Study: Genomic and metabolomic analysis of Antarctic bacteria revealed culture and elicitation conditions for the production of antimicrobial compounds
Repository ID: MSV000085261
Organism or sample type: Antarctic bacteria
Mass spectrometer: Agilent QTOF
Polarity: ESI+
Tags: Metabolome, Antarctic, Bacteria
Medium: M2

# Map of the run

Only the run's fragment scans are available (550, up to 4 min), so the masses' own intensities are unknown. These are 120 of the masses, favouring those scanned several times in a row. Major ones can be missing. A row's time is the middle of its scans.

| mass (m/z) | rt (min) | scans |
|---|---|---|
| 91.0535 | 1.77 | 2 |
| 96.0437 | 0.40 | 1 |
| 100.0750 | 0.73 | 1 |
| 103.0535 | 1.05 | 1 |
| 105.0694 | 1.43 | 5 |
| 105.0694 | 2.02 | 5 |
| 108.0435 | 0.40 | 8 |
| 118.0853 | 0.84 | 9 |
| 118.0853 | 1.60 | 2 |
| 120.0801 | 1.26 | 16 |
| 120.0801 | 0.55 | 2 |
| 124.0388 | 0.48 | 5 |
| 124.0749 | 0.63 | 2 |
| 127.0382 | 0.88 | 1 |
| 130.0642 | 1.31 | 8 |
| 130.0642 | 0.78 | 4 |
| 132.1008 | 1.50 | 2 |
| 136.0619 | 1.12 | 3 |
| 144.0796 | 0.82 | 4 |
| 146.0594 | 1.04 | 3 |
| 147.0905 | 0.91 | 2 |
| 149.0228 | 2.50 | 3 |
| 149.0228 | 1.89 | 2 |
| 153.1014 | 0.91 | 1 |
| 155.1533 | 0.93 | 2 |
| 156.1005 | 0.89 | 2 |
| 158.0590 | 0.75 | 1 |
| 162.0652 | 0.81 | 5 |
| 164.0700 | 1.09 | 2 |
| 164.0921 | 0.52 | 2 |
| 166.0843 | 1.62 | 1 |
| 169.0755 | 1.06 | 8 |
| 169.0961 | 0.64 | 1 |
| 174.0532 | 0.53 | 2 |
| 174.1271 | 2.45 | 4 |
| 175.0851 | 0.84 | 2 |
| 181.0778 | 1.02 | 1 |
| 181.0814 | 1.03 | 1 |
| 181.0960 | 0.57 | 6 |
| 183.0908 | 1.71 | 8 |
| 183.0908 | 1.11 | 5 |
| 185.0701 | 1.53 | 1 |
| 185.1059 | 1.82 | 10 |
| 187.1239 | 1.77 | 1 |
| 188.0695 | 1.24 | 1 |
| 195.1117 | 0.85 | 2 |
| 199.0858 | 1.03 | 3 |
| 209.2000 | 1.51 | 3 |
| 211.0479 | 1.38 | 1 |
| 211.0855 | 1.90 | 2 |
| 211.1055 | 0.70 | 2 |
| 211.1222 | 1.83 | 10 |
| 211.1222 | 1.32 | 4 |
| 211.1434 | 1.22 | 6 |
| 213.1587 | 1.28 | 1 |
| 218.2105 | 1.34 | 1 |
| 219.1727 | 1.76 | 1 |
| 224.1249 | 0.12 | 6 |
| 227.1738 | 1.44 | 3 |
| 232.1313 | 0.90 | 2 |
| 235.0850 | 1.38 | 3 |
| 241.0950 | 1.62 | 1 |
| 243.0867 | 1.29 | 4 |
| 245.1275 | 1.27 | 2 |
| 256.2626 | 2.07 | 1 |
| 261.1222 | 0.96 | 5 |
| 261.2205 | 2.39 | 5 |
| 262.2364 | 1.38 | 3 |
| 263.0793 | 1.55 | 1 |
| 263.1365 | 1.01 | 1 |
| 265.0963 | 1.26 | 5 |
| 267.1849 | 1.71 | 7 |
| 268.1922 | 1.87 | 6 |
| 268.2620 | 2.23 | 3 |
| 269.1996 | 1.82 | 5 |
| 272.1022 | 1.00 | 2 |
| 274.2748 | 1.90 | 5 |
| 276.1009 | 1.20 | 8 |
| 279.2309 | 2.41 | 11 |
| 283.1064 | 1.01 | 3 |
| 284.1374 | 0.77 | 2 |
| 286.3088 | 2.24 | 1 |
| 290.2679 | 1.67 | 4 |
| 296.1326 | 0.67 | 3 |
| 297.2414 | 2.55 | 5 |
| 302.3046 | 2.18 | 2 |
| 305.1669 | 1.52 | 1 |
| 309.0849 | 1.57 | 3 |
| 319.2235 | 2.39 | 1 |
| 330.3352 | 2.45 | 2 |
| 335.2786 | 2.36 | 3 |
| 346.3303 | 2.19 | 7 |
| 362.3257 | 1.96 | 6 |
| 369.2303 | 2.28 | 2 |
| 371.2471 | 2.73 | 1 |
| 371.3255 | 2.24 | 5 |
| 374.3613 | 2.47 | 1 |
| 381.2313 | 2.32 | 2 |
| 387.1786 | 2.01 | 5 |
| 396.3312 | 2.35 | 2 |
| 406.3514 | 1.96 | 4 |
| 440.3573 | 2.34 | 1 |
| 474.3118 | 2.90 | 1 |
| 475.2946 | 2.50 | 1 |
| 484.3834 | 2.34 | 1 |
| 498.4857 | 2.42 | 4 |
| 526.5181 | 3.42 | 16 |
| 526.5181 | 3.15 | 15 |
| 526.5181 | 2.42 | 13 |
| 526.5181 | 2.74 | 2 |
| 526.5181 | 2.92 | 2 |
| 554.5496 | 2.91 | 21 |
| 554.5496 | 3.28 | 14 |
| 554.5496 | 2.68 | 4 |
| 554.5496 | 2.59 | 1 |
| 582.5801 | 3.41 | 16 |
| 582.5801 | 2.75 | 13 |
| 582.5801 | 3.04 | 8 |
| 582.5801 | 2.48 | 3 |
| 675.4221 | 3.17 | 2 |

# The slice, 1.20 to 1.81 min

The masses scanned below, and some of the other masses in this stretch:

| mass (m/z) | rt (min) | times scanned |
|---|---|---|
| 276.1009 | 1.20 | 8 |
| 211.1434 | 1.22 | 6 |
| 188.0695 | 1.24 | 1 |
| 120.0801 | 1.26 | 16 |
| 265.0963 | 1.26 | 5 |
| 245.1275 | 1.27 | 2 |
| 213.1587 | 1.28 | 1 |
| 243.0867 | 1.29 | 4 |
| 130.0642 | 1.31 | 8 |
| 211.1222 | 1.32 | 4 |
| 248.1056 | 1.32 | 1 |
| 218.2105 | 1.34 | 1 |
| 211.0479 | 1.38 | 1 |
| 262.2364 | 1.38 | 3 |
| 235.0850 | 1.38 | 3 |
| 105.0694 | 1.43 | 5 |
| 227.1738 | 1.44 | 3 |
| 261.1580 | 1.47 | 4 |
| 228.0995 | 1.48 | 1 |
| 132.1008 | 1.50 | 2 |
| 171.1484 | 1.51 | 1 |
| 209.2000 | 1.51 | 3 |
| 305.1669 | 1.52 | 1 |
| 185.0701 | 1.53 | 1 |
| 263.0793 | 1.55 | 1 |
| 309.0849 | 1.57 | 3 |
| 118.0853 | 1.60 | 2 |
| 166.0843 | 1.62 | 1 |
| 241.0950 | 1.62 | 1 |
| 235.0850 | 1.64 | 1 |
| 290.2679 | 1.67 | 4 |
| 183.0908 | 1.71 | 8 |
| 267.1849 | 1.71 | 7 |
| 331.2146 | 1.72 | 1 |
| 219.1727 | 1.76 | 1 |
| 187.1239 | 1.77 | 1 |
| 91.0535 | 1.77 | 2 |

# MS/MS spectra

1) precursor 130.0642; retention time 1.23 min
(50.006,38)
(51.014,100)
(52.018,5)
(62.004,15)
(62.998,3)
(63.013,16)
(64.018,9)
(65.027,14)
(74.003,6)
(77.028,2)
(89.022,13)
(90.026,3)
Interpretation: Best ion formula, uncertain: C9H8N+. Much of the strong signal is not assigned to this ion.

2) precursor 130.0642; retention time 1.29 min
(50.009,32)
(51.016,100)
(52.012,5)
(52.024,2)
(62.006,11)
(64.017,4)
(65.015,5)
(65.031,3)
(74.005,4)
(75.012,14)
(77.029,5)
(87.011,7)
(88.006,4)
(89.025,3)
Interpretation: Best ion formula, uncertain: C9H8N+. Much of the strong signal is not assigned to this ion.

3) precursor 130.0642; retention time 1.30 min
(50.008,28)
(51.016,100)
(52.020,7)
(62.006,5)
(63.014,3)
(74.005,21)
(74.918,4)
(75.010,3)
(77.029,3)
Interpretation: Best ion formula, uncertain: C9H8N+. Much of the strong signal is not assigned to this ion.

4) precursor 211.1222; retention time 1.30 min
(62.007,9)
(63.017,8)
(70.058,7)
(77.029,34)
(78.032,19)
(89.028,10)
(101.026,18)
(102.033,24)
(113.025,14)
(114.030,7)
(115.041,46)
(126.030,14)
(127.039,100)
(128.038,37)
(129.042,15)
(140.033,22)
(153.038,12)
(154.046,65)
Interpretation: Best ion formula, uncertain: C14H15N2+. A better scan would help confirm this. Much of the strong signal is not assigned to this ion.

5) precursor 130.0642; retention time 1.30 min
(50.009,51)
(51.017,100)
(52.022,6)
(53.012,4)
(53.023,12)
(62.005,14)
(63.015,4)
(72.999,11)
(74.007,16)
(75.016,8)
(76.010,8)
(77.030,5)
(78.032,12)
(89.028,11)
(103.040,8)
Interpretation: Best ion formula, uncertain: C9H8N+. Much of the strong signal is not assigned to this ion.

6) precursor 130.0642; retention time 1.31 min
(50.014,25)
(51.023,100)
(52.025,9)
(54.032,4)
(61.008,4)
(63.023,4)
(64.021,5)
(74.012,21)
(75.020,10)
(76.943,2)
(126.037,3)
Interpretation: Composition C9H8N+; not identified further. A better scan would help confirm this.
Peak formulas, by exact mass: m/z 51.023 C4H3+

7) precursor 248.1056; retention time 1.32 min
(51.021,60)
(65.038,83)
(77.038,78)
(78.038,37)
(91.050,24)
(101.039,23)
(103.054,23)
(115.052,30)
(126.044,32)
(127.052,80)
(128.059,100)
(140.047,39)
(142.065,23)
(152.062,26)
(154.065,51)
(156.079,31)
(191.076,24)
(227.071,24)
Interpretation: Low-mass fragments fit 142.065 C10H8N+, 101.039 C8H5+.

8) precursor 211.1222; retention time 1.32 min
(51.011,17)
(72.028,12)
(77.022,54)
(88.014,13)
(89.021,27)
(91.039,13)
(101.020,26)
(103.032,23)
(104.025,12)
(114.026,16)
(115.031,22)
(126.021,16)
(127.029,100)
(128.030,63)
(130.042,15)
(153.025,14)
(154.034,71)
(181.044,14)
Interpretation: Composition C14H15N2+; not identified further. A better scan would help confirm this. Much of the strong signal is not assigned to this ion.

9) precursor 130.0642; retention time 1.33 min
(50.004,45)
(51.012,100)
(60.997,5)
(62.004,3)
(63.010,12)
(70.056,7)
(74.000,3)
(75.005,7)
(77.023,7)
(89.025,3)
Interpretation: Best ion formula, uncertain: C9H8N+. Much of the strong signal is not assigned to this ion.

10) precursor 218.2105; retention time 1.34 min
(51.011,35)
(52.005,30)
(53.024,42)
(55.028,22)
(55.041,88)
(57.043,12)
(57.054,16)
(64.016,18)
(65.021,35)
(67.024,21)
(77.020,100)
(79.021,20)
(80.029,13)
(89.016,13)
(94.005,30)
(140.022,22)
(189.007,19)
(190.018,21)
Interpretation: Best ion formula, uncertain: C12H28NO2+. A better scan would help confirm this. Much of the strong signal is not assigned to this ion.

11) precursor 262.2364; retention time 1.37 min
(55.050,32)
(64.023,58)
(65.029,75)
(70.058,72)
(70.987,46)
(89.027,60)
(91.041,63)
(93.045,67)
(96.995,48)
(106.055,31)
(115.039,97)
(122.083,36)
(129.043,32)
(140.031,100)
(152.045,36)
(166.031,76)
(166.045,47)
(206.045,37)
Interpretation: Best ion formula, uncertain: C14H32NO3+. A better scan would help confirm this. Much of the strong signal is not assigned to this ion.

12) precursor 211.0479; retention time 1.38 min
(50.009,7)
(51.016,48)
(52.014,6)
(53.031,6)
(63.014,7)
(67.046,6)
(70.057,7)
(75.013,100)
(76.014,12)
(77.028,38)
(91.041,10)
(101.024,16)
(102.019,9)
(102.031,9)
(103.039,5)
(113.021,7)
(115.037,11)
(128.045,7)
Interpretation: Composition C10H8N2NaO2+; not identified further. This ion alone may not settle the call. Much of the strong signal is not assigned to this ion.

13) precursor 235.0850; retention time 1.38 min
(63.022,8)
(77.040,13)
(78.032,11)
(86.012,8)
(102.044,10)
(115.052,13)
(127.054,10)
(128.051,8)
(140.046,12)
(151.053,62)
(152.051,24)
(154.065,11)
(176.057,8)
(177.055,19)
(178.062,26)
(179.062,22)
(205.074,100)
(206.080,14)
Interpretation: Ion C15H11N2O+, likely [M+H]+ of C15H10N2O; structure open.
Peak formulas, by exact mass: m/z 63.022 C5H3+ | m/z 77.040 C6H5+ | m/z 78.032 C5H4N+ | m/z 115.052 C9H7+ | m/z 127.054 C10H7+ | m/z 151.053 C12H7+ | m/z 154.065 C11H8N+ | m/z 179.062 C12H7N2+ | m/z 205.074 C14H9N2+

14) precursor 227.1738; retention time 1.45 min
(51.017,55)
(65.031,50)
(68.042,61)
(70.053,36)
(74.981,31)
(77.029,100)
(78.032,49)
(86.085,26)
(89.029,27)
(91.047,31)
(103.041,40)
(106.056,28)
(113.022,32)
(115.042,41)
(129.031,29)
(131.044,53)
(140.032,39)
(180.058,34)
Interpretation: Best ion formula, uncertain: C12H23N2O2+. A better scan would help confirm this. Much of the strong signal is not assigned to this ion.

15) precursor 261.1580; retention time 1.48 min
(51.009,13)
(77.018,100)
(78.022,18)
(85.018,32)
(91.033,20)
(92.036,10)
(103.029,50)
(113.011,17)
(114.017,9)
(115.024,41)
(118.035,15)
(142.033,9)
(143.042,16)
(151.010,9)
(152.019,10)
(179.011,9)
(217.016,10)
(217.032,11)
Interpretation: Best ion formula, uncertain: C15H21N2O2+. A better scan would help confirm this. Much of the strong signal is not assigned to this ion.

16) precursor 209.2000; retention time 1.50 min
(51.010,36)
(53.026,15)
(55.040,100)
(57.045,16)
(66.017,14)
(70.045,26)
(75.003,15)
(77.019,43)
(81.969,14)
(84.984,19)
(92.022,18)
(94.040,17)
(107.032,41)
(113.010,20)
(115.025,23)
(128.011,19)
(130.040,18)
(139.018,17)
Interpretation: Composition C13H25N2+; not identified further. A better scan would help confirm this. Much of the strong signal is not assigned to this ion.

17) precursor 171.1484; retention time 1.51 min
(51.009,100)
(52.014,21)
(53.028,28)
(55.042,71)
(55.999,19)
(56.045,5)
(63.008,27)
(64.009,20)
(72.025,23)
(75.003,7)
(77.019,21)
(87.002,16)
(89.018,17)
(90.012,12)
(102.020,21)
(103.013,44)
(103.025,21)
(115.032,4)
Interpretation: Composition C9H19N2O+; not identified further. A better scan would help confirm this. Much of the strong signal is not assigned to this ion.

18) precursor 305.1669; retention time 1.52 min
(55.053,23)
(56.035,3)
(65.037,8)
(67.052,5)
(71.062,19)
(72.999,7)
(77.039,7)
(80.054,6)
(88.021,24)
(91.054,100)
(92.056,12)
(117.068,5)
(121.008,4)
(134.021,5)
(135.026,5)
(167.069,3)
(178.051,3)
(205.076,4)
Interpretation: Low-mass fragments fit 77.039 C6H5+, 71.062 C3H7N2+, 55.053 C4H7+. Formula candidates: C17H25N2OS+ 0.24.

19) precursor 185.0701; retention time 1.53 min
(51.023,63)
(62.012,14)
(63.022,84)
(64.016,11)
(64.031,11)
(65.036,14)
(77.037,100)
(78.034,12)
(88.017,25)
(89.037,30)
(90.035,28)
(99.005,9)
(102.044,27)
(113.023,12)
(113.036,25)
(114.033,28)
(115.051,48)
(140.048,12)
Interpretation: Ion C11H9N2O+, likely [M+H]+ of C11H8N2O; structure open.
Peak formulas, by exact mass: m/z 51.023 C4H3+ | m/z 63.022 C5H3+ | m/z 77.037 C6H5+ | m/z 78.034 C5H4N+ | m/z 89.037 C7H5+ | m/z 90.035 C6H4N+ | m/z 140.048 C10H6N+

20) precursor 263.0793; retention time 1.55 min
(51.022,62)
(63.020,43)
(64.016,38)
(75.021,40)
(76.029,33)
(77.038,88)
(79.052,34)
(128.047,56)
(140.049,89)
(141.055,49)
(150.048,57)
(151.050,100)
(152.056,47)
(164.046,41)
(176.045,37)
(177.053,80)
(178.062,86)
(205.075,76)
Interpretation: Best ion formula, uncertain: C16H11N2O2+. This ion alone may not settle the call. Much of the strong signal is not assigned to this ion.

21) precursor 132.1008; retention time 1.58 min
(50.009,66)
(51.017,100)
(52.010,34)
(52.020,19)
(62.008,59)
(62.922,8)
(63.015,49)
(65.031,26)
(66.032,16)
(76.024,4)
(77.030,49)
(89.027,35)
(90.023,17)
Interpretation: Composition C6H14NO2+; not identified further. A better scan would help confirm this. Much of the strong signal is not assigned to this ion.

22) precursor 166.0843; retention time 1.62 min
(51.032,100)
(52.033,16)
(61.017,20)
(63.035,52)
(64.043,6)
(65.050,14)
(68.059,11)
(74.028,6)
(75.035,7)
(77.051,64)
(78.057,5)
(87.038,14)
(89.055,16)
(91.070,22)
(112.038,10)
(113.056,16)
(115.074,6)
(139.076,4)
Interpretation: Best ion formula, uncertain: C9H12NO2+. A better scan would help confirm this. Much of the strong signal is not assigned to this ion.

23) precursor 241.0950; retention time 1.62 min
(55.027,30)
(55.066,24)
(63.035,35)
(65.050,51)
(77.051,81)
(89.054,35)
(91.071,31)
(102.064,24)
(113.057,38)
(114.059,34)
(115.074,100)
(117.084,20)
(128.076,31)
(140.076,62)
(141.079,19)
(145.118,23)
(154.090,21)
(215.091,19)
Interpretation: Best ion formula, uncertain: C14H13N2O2+. A better scan would help confirm this. Much of the strong signal is not assigned to this ion.

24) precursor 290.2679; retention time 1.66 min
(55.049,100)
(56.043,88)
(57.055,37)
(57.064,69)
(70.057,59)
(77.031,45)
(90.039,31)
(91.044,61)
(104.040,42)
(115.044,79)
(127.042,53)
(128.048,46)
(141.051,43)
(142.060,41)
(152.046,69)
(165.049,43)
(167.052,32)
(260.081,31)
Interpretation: Best ion formula, uncertain: C16H36NO3+. A better scan would help confirm this. Much of the strong signal is not assigned to this ion.

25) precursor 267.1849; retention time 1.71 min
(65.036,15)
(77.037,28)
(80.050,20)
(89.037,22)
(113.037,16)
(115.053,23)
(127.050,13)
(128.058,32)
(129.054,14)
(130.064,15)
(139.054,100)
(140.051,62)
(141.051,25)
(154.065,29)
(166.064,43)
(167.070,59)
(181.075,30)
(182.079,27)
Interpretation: Likely calcium adduct ion: CaC14H29NO+.

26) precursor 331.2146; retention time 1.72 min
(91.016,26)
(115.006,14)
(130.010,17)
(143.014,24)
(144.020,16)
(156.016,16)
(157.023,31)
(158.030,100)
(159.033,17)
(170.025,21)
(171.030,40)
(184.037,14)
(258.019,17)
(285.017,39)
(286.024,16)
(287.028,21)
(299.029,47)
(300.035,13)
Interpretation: Best ion formula, uncertain: C23H27N2+. A better scan would help confirm this. Much of the strong signal is not assigned to this ion.

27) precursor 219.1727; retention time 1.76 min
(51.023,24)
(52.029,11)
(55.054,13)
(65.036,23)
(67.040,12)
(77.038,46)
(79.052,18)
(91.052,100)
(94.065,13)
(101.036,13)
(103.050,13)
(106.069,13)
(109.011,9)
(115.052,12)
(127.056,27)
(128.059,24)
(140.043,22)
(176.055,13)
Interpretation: Composition C15H23O+; not identified further. A better scan would help confirm this. Much of the strong signal is not assigned to this ion.

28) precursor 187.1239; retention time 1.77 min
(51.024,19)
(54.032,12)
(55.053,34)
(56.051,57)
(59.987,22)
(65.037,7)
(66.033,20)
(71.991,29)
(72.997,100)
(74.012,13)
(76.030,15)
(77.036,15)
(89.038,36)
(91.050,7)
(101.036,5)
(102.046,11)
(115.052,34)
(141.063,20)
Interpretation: Ion C9H19N2S+, likely [M+H]+ of C9H18N2S; structure open. A better scan would help confirm this.
Peak formulas, by exact mass: m/z 51.024 C4H3+ | m/z 54.032 C3H4N+ | m/z 55.053 C4H7+ | m/z 66.033 C4H4N+ | m/z 71.991 C2H2NS+ | m/z 89.038 C7H5+

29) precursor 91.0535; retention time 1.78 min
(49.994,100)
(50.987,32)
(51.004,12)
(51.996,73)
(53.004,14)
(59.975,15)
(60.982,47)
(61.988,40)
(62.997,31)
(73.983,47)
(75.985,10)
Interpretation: Best ion formula, uncertain: C7H7+. A better scan would help confirm this. Much of the strong signal is not assigned to this ion.

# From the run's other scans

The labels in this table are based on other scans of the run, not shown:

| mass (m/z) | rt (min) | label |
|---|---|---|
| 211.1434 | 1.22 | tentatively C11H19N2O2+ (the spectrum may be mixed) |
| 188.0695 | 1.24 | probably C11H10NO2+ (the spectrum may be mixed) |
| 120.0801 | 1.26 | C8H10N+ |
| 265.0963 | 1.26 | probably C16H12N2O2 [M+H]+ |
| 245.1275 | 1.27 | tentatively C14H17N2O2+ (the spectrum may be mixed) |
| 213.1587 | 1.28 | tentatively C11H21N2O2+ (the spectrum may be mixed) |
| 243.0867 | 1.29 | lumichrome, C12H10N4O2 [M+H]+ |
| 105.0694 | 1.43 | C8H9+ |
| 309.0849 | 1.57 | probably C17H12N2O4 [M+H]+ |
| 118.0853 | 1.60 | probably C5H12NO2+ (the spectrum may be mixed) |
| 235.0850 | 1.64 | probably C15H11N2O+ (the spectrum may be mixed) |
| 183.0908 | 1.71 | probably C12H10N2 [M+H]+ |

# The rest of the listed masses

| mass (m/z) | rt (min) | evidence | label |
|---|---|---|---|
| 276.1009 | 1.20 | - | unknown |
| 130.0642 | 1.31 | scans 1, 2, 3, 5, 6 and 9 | tentatively C9H8N+ (the spectrum may be mixed) |
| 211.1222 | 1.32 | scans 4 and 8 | tentatively C14H15N2+ (the spectrum may be mixed) |
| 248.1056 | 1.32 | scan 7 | unknown |
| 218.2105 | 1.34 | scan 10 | tentatively C12H28NO2+ (the spectrum may be mixed) |
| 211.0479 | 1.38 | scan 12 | probably C10H8N2NaO2+ (the spectrum may be mixed) |
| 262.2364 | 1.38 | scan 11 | tentatively C14H32NO3+ (the spectrum may be mixed) |
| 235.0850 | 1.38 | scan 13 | probably C15H10N2O [M+H]+ |
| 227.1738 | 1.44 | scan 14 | tentatively C12H23N2O2+ (the spectrum may be mixed) |
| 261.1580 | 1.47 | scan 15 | tentatively C15H21N2O2+ (the spectrum may be mixed) |
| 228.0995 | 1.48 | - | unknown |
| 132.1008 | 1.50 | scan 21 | probably C6H14NO2+ (the spectrum may be mixed) |
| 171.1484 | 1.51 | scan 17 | probably C9H19N2O+ (the spectrum may be mixed) |
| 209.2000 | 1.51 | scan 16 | probably C13H25N2+ (the spectrum may be mixed) |
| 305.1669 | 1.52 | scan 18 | unknown |
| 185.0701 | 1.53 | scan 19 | probably C11H8N2O [M+H]+ |
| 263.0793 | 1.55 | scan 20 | tentatively C16H11N2O2+ (the spectrum may be mixed) |
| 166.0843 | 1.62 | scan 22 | tentatively C9H12NO2+ (the spectrum may be mixed) |
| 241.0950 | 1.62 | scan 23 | tentatively C14H13N2O2+ (the spectrum may be mixed) |
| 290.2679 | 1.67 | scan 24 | tentatively C16H36NO3+ (the spectrum may be mixed) |
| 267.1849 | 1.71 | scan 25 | probably a calcium adduct ion |
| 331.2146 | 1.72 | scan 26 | tentatively C23H27N2+ (the spectrum may be mixed) |
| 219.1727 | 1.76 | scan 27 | probably C15H23O+ (the spectrum may be mixed) |
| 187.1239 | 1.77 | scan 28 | probably C9H18N2S [M+H]+ |
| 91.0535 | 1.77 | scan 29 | tentatively C7H7+ (the spectrum may be mixed) |